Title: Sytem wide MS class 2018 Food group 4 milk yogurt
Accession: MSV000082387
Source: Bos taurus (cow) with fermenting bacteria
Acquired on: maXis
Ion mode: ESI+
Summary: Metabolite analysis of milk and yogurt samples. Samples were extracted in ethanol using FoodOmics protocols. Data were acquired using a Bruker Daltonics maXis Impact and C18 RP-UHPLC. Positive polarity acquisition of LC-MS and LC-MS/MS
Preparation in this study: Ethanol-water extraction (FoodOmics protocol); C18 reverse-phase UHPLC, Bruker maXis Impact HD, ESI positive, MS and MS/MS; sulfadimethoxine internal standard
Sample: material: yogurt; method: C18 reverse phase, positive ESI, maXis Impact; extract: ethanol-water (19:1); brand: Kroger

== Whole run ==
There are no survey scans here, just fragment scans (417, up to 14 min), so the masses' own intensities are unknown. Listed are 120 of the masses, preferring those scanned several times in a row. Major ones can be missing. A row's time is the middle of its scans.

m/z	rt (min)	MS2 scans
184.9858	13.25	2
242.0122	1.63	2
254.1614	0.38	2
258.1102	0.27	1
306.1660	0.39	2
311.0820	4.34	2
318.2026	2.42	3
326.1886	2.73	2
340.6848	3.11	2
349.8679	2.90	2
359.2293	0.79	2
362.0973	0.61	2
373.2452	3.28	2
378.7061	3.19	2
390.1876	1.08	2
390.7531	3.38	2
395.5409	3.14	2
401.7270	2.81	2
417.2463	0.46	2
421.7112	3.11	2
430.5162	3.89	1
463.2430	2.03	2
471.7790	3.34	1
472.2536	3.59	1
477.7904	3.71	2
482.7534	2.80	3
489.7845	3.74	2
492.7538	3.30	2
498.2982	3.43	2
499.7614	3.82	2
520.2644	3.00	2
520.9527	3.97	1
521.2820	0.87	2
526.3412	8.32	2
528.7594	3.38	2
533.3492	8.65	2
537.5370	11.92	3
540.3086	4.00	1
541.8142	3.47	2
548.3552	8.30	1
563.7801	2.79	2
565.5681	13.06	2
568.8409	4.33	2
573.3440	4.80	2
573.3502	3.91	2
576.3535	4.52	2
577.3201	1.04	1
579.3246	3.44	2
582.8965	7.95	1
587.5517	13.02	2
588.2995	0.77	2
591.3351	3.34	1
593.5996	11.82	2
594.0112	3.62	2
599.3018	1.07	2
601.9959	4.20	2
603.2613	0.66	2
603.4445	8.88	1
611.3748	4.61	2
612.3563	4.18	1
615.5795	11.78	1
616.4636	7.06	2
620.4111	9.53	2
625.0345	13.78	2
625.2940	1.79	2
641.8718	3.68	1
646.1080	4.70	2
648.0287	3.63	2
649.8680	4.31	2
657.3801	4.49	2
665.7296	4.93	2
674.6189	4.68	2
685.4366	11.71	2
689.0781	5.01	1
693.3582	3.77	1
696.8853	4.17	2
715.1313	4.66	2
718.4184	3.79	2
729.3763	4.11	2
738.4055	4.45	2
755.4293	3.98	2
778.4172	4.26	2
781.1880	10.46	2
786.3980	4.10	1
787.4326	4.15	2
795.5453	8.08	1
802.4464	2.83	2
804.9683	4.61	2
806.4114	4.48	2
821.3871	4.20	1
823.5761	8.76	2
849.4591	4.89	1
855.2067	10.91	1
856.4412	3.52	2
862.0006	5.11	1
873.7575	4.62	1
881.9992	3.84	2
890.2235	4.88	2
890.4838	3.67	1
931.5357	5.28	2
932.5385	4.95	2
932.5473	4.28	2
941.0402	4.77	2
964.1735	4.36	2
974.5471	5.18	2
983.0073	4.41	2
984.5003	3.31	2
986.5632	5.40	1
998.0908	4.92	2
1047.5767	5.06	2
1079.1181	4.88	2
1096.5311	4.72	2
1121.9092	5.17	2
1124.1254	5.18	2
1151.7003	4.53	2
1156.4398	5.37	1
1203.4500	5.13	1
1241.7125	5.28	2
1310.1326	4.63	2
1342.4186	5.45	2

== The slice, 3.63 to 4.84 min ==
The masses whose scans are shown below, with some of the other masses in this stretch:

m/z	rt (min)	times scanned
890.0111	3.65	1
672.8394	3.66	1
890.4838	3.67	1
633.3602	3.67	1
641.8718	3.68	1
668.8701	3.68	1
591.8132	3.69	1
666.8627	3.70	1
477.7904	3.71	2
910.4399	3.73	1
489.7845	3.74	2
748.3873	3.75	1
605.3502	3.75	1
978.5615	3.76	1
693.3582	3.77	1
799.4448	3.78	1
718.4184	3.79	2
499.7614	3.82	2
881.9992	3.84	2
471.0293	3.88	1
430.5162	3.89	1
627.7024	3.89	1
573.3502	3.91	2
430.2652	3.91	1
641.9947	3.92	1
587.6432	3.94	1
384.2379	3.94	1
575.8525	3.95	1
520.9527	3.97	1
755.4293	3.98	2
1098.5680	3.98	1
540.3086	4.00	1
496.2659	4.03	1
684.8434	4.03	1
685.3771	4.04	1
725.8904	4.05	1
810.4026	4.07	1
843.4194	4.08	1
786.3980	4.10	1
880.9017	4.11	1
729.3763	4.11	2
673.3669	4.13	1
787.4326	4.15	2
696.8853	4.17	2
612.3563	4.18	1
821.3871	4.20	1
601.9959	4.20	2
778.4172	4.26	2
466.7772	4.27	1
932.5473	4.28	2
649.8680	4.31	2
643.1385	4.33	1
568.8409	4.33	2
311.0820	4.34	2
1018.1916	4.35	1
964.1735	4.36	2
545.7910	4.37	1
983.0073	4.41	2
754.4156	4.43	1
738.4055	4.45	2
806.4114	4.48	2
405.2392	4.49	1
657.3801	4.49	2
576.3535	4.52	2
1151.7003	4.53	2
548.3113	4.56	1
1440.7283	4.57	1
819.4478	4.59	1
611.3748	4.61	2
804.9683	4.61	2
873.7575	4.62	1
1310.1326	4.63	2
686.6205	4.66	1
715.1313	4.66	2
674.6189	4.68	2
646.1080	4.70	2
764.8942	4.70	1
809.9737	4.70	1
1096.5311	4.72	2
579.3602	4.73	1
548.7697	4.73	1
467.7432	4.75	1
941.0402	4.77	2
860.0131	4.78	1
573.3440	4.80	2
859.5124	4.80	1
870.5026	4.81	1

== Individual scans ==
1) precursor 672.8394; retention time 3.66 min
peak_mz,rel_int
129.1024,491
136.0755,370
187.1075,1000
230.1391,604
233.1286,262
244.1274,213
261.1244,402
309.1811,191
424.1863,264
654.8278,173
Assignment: Precursor loses H2O to 654.8278. By mass alone: 129.1024 C6H13N2O+.

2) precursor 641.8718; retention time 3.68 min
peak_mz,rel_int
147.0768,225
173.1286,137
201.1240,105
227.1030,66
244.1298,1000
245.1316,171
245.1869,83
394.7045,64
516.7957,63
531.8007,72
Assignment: By mass alone: 147.0768 C5H11N2O3+.

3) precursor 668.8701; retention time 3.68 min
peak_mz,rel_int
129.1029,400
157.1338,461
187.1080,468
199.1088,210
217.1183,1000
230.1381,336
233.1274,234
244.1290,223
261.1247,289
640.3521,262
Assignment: By mass alone: 157.1338 C8H17N2O+, 129.1029 C6H13N2O+.

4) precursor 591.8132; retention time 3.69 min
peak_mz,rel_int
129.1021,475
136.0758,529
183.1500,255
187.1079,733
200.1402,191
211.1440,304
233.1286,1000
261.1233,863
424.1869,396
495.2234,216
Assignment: By mass alone: 136.0758 C8H10NO+. Often a marker: 136.0758 (tyrosine immonium); isomers are possible.

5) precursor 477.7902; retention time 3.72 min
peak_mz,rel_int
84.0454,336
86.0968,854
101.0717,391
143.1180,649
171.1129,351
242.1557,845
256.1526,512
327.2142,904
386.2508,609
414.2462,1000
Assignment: By mass alone: 143.1180 C7H15N2O+, 101.0717 C4H9N2O+, 86.0968 C5H12N+. Often a marker: 86.0968 (leucine or isoleucine immonium); isomers are possible.

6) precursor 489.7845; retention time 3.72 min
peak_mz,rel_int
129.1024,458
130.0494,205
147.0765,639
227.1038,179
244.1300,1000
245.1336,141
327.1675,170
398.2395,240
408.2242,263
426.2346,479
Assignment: By mass alone: 147.0765 C5H11N2O3+, 130.0494 C5H8NO3+, 129.1024 C6H13N2O+.

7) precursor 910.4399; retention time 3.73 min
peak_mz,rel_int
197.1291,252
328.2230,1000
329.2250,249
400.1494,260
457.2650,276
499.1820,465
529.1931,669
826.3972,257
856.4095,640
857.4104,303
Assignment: Precursor loses 3 H2O to 856.4095.

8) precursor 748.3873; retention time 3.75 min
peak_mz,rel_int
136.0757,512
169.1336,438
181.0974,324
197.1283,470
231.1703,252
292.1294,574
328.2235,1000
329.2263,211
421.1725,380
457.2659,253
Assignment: [M+H]+ of C35H53N7O11; a weak lead is CC(C)CC(NC(=O)C(NC(=O)C1CCCN1C(=O)C(CCC(=O)O)NC(=O)C(CCC(N)=O)NC(=O)C(N)Cc1ccc(O)cc1)C(C)C)C(=O)O or something close to it. (p = 0.52). Likely class: Carboxylic acids and derivatives.
Annotated peaks:
  136.0757 C8H10NO+
  169.1336 C9H17N2O+
  181.0974 C9H13N2O2+
  197.1283 C10H17N2O2+
  231.1703 C11H23N2O3+
  292.1294 C14H18N3O4+

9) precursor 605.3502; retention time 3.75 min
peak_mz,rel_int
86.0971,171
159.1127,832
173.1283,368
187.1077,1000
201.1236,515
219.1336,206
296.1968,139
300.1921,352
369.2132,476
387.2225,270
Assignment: [M+H]+ of C26H48N6O10; a weak lead is CC(C)CC(NC(=O)C(CO)NC(=O)C(CC(C)C)NC(=O)C(NC(=O)C(N)CO)C(C)C)C(=O)NC(CO)C(=O)O or something close to it. (p = 0.51).
Ranked candidates for C26H48N6O10 [M+H]+:
  CC(C)CC(NC(=O)C(CO)NC(=O)C(CC(C)C)NC(=O)C(NC(=O)C(N)CO)C(C)C)C(=O)NC(CO)C(=O)O 0.18
  something else 0.82
Annotated peaks:
  86.0971 C5H12N+
  159.1127 C7H15N2O2+
  173.1283 C8H17N2O2+
  187.1077 C8H15N2O3+
  201.1236 C9H17N2O3+
  219.1336 C9H19N2O4+
  296.1968 C15H26N3O3+
  300.1921 C14H26N3O4+
  387.2225 C16H35O10+

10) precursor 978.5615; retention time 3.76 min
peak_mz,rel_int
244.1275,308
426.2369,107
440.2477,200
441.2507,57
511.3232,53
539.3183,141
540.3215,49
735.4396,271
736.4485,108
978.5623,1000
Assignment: Tentative composition C45H76N11O13+. (p = 0.55)

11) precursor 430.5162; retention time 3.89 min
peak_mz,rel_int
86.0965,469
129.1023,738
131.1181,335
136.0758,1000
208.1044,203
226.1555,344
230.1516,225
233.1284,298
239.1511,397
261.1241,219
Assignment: By mass alone: 136.0758 C8H10NO+, 131.1181 C6H15N2O+, 86.0965 C5H12N+. Often a marker: 136.0758 (tyrosine immonium), 86.0965 (leucine or isoleucine immonium); isomers are possible.

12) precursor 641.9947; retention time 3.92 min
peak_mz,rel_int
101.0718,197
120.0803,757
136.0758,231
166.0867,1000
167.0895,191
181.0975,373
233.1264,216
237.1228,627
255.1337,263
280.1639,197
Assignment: By mass alone: 136.0758 C8H10NO+, 120.0803 C8H10N+, 101.0718 C4H9N2O+. Often a marker: 136.0758 (tyrosine immonium), 120.0803 (phenylalanine immonium); isomers are possible.

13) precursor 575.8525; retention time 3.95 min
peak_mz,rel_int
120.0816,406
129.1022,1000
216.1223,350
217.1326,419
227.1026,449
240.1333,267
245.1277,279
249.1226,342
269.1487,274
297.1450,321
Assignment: By mass alone: 120.0816 C8H10N+. Often a marker: 120.0816 (phenylalanine immonium); isomers are possible.

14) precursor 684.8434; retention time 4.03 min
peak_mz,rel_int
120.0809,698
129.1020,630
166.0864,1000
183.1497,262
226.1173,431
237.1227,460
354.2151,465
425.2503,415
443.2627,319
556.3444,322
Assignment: By mass alone: 120.0809 C8H10N+. Often a marker: 120.0809 (phenylalanine immonium); isomers are possible.

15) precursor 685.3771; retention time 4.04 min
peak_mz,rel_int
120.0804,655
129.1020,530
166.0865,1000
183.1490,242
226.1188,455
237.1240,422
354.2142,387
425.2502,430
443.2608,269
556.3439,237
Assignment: By mass alone: 120.0804 C8H10N+. Often a marker: 120.0804 (phenylalanine immonium); isomers are possible.

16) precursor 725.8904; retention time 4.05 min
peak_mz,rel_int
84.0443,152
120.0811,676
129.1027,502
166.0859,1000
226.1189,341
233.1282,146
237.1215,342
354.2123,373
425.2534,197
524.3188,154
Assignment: By mass alone: 129.1027 C6H13N2O+, 120.0811 C8H10N+, 84.0443 C4H6NO+. Often a marker: 120.0811 (phenylalanine immonium), 84.0443 (glutamate or glutamine fragment); isomers are possible.

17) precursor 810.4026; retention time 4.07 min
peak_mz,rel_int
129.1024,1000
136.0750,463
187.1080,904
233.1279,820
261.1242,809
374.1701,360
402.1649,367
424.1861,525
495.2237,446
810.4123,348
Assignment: Tentative composition C40H56N7O11+. (p = 0.55).
Annotated peaks:
  129.1024 C6H13N2O+
  136.0750 C8H10NO+
  187.1080 C8H15N2O3+
  233.1279 C13H17N2O2+
  261.1242 C14H17N2O3+
  810.4123 C40H56N7O11+ precursor

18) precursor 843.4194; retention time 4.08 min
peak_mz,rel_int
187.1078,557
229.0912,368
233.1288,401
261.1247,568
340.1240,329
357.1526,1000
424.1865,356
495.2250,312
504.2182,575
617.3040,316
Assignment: Unassigned.

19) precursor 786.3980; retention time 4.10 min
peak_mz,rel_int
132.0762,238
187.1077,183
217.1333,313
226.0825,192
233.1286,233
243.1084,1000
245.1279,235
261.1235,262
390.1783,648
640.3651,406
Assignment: Not annotated.

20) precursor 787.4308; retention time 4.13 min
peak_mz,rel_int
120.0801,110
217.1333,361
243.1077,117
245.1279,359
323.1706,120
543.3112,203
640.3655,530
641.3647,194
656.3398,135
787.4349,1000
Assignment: [M+H]+ of C38H58N8O10; a weak lead is CC(C)CC(NC(=O)C(NC(=O)C(CO)NC(=O)C(CCC(N)=O)NC(=O)C1CCCN1C(=O)C1CCCN1C(=O)C(N)Cc1ccccc1)C(C)C)C(=O)O or something close to it. (p = 0.55). Likely class: Polypeptides.
Annotated peaks:
  120.0801 C8H10N+
  217.1333 C13H17N2O+
  243.1077 C8H19O8+
  245.1279 C14H17N2O2+
  640.3655 C29H50N7O9+
  656.3398 C32H46N7O8+
  787.4349 C38H59N8O10+ precursor

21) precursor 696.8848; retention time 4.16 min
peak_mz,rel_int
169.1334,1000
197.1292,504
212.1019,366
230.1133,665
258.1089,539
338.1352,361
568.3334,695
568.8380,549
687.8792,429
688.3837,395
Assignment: Not annotated.

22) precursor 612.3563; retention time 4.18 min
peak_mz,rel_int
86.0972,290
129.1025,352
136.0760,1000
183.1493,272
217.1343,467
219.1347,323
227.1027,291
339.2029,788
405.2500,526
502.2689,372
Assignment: By mass alone: 136.0760 C8H10NO+, 129.1025 C6H13N2O+, 86.0972 C5H12N+. Often a marker: 136.0760 (tyrosine immonium), 86.0972 (leucine or isoleucine immonium); isomers are possible.

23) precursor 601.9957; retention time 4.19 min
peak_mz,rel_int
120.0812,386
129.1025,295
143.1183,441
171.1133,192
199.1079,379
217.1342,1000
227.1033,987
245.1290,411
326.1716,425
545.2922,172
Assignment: By mass alone: 171.1133 C8H15N2O2+, 143.1183 C7H15N2O+, 129.1025 C6H13N2O+, 120.0812 C8H10N+. Often a marker: 120.0812 (phenylalanine immonium); isomers are possible.

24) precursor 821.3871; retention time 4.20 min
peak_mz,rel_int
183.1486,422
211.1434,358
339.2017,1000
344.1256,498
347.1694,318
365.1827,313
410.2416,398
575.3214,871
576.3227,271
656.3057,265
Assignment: Ion C37H57N8O11S+, likely [M+H]+ of C37H56N8O11S; structure open. (p = 0.90). Likely class: Carboxylic acids and derivatives.
Ranked candidates for C37H56N8O11S [M+H]+:
  CCC(C)C(NC(=O)C1CCCN1C(=O)C(CCSC)NC(=O)C(N)CC(=O)O)C(=O)NC(CCC(N)=O)C(=O)NC(C)C(=O)NC(Cc1ccccc1)C(=O)O 0.21
  CCC(C)C(NC(=O)C1CCCN1C(=O)C(CC(=O)O)NC(=O)C(N)CCSC)C(=O)NC(CCC(N)=O)C(=O)NC(C)C(=O)NC(Cc1ccccc1)C(=O)O (in silico) 0.07
  something else 0.72
Annotated peaks:
  211.1434 C9H17N5O+•
  410.2416 C19H32N5O5+

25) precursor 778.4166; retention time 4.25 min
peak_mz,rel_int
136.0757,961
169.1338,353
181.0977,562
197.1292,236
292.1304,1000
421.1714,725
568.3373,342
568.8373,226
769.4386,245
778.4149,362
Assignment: By mass alone: 169.1338 C9H17N2O+.

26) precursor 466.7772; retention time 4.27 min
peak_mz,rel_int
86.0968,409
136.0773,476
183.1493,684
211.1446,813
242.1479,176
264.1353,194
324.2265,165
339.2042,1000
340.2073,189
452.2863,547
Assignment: By mass alone: 86.0968 C5H12N+. Often a marker: 86.0968 (leucine or isoleucine immonium); isomers are possible.

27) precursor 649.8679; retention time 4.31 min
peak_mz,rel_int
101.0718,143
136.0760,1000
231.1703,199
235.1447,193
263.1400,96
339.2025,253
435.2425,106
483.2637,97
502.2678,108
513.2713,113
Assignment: By mass alone: 136.0760 C8H10NO+, 101.0718 C4H9N2O+. Often a marker: 136.0760 (tyrosine immonium); isomers are possible.

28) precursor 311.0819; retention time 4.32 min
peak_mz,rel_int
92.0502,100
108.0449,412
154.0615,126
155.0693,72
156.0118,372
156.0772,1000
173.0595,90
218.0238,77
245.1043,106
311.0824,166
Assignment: Likely Sulfadimethoxine, COc1cc(NS(=O)(=O)c2ccc(N)cc2)nc(OC)n1 (C12H14N4O4S, [M+H]+). (p = 0.79). Likely class: Benzene and substituted derivatives.
Ranked candidates for C12H14N4O4S [M+H]+:
  Sulfadimethoxine, COc1cc(NS(=O)(=O)c2ccc(N)cc2)nc(OC)n1 0.79
  sulphamoprine, COc1cc(OC)nc(NS(=O)(=O)c2ccc(N)cc2)n1 0.09
  Sulfadoxine, COc1ncnc(NS(=O)(=O)c2ccc(N)cc2)c1OC 0.05
  something else 0.07
Annotated peaks:
  92.0502 C6H6N+
  108.0449 C6H6NO+
  154.0615 C6H8N3O2+
  156.0118 C6H6NO2S+
  156.0772 C6H10N3O2+
  218.0238 C6H8N3O4S+ loss of C6H7N
  245.1043 C12H13N4O2+ loss of H2O2S
  311.0824 C12H15N4O4S+ precursor

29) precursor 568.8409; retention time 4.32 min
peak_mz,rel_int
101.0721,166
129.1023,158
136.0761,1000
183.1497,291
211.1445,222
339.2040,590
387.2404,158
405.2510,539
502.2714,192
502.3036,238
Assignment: By mass alone: 136.0761 C8H10NO+. Often a marker: 136.0761 (tyrosine immonium); isomers are possible.

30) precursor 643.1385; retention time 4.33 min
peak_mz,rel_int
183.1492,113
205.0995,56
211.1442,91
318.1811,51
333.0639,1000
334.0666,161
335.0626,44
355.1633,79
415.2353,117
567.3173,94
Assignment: Appears at about the same time as scan 28, and the two masses fit one molecule, C12H14N4O4S, as [M+H]+ there and [2M+Na]+ here. So this ion is probably C24H28N8NaO8S2+.
Annotated peaks:
  318.1811 C17H24N3O3+

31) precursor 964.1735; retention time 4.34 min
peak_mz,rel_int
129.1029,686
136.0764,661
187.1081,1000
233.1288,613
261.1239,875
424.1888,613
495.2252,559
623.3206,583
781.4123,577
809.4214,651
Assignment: By mass alone: 136.0764 C8H10NO+, 129.1029 C6H13N2O+. Often a marker: 136.0764 (tyrosine immonium); isomers are possible.

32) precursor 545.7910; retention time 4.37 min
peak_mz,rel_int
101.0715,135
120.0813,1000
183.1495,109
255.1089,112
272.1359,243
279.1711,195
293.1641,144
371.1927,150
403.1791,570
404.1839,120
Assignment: By mass alone: 120.0813 C8H10N+, 101.0715 C4H9N2O+. Often a marker: 120.0813 (phenylalanine immonium); isomers are possible.

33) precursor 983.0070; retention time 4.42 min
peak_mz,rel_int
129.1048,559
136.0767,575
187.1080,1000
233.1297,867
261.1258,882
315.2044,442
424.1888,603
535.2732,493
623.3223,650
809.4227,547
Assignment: By mass alone: 136.0767 C8H10NO+. Often a marker: 136.0767 (tyrosine immonium); isomers are possible.

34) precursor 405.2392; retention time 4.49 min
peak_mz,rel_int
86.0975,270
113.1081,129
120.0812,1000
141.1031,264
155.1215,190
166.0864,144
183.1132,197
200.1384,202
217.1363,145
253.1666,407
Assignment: By mass alone: 141.1031 C7H13N2O+, 120.0812 C8H10N+, 113.1081 C6H13N2+. Often a marker: 120.0812 (phenylalanine immonium); isomers are possible.

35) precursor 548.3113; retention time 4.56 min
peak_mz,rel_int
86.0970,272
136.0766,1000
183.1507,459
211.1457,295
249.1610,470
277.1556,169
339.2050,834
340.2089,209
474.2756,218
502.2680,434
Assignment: By mass alone: 136.0766 C8H10NO+, 86.0970 C5H12N+. Often a marker: 136.0766 (tyrosine immonium), 86.0970 (leucine or isoleucine immonium); isomers are possible.

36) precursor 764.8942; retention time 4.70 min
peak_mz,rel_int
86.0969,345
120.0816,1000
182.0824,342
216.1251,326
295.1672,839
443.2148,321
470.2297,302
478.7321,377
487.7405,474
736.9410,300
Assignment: By mass alone: 120.0816 C8H10N+, 86.0969 C5H12N+. Often a marker: 120.0816 (phenylalanine immonium), 86.0969 (leucine or isoleucine immonium); isomers are possible.

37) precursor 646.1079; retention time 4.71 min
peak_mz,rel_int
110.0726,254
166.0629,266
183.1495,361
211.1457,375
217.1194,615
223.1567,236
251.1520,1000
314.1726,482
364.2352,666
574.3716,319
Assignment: Unknown.

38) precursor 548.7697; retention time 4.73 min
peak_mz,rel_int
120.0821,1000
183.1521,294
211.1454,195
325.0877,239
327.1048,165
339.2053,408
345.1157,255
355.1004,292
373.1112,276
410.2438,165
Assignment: Not annotated.

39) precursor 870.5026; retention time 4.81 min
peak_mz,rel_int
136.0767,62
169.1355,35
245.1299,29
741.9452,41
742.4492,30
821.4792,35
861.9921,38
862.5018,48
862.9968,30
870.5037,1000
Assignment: By mass alone: 136.0767 C8H10NO+. Often a marker: 136.0767 (tyrosine immonium); isomers are possible.

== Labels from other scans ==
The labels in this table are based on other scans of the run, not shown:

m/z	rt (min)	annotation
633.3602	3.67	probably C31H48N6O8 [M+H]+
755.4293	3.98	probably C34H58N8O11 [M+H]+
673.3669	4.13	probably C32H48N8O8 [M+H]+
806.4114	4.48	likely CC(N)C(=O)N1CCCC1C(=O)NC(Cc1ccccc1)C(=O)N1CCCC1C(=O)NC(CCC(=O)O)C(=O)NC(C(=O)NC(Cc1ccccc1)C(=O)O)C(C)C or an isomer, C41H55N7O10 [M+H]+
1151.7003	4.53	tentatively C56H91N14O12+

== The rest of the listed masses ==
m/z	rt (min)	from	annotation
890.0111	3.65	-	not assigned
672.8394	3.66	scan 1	not assigned
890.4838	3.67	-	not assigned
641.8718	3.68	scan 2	not assigned
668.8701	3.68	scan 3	not assigned
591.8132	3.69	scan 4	not assigned
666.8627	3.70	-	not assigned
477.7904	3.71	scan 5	not assigned
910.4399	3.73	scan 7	not assigned
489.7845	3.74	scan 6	not assigned
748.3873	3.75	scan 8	tentatively CC(C)CC(NC(=O)C(NC(=O)C1CCCN1C(=O)C(CCC(=O)O)NC(=O)C(CCC(N)=O)NC(=O)C(N)Cc1ccc(O)cc1)C(C)C)C(=O)O or an isomer, C35H53N7O11 [M+H]+
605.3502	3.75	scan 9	tentatively CC(C)CC(NC(=O)C(CO)NC(=O)C(CC(C)C)NC(=O)C(NC(=O)C(N)CO)C(C)C)C(=O)NC(CO)C(=O)O or an isomer, C26H48N6O10 [M+H]+
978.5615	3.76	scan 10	tentatively C45H76N11O13+
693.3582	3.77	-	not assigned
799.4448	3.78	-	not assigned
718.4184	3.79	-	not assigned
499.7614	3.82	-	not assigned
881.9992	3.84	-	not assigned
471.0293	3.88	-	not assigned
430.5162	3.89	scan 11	not assigned
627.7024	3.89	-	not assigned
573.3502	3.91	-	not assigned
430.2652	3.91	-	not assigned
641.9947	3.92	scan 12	not assigned
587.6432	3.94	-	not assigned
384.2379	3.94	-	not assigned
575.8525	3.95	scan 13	not assigned
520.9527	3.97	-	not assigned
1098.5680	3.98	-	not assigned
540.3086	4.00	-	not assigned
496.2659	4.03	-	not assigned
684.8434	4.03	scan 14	not assigned
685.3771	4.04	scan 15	not assigned
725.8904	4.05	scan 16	not assigned
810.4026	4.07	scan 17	tentatively C40H56N7O11+
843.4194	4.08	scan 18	not assigned
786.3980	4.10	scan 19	not assigned
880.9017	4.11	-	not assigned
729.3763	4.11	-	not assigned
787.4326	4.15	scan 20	tentatively CC(C)CC(NC(=O)C(NC(=O)C(CO)NC(=O)C(CCC(N)=O)NC(=O)C1CCCN1C(=O)C1CCCN1C(=O)C(N)Cc1ccccc1)C(C)C)C(=O)O or an isomer, C38H58N8O10 [M+H]+
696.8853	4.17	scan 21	not assigned
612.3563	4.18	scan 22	not assigned
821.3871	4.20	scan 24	probably C37H56N8O11S [M+H]+
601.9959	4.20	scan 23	not assigned
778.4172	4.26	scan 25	not assigned
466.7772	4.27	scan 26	not assigned
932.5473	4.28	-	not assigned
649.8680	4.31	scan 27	not assigned
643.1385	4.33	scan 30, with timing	probably [2M+Na]+ of the molecule that gives 311.0820 (likely Sulfadimethoxine), often an added standard
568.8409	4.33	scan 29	not assigned
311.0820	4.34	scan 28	likely Sulfadimethoxine, C12H14N4O4S [M+H]+, often an added standard
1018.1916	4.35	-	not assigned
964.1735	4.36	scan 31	not assigned
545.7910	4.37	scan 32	not assigned
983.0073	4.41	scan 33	not assigned
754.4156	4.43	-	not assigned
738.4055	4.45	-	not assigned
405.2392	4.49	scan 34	not assigned
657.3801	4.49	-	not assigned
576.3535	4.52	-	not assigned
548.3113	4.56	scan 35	not assigned
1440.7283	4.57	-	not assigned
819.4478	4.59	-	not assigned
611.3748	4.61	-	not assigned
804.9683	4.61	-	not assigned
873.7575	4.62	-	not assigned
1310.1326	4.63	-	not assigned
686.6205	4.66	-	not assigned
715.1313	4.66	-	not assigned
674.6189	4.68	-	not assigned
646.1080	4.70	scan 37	not assigned
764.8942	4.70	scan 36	not assigned
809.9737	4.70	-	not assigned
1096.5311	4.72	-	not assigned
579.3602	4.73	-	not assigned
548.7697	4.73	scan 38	not assigned
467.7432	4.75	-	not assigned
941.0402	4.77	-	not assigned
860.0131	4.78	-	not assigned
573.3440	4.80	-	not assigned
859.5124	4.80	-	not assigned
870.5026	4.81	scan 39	not assigned

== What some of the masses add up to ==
- At 4.34 min, 2 masses probably come from one molecule, likely Sulfadimethoxine (C12H14N4O4S), often an added standard: 311.0820 [M+H]+ and 643.1385 [2M+Na]+.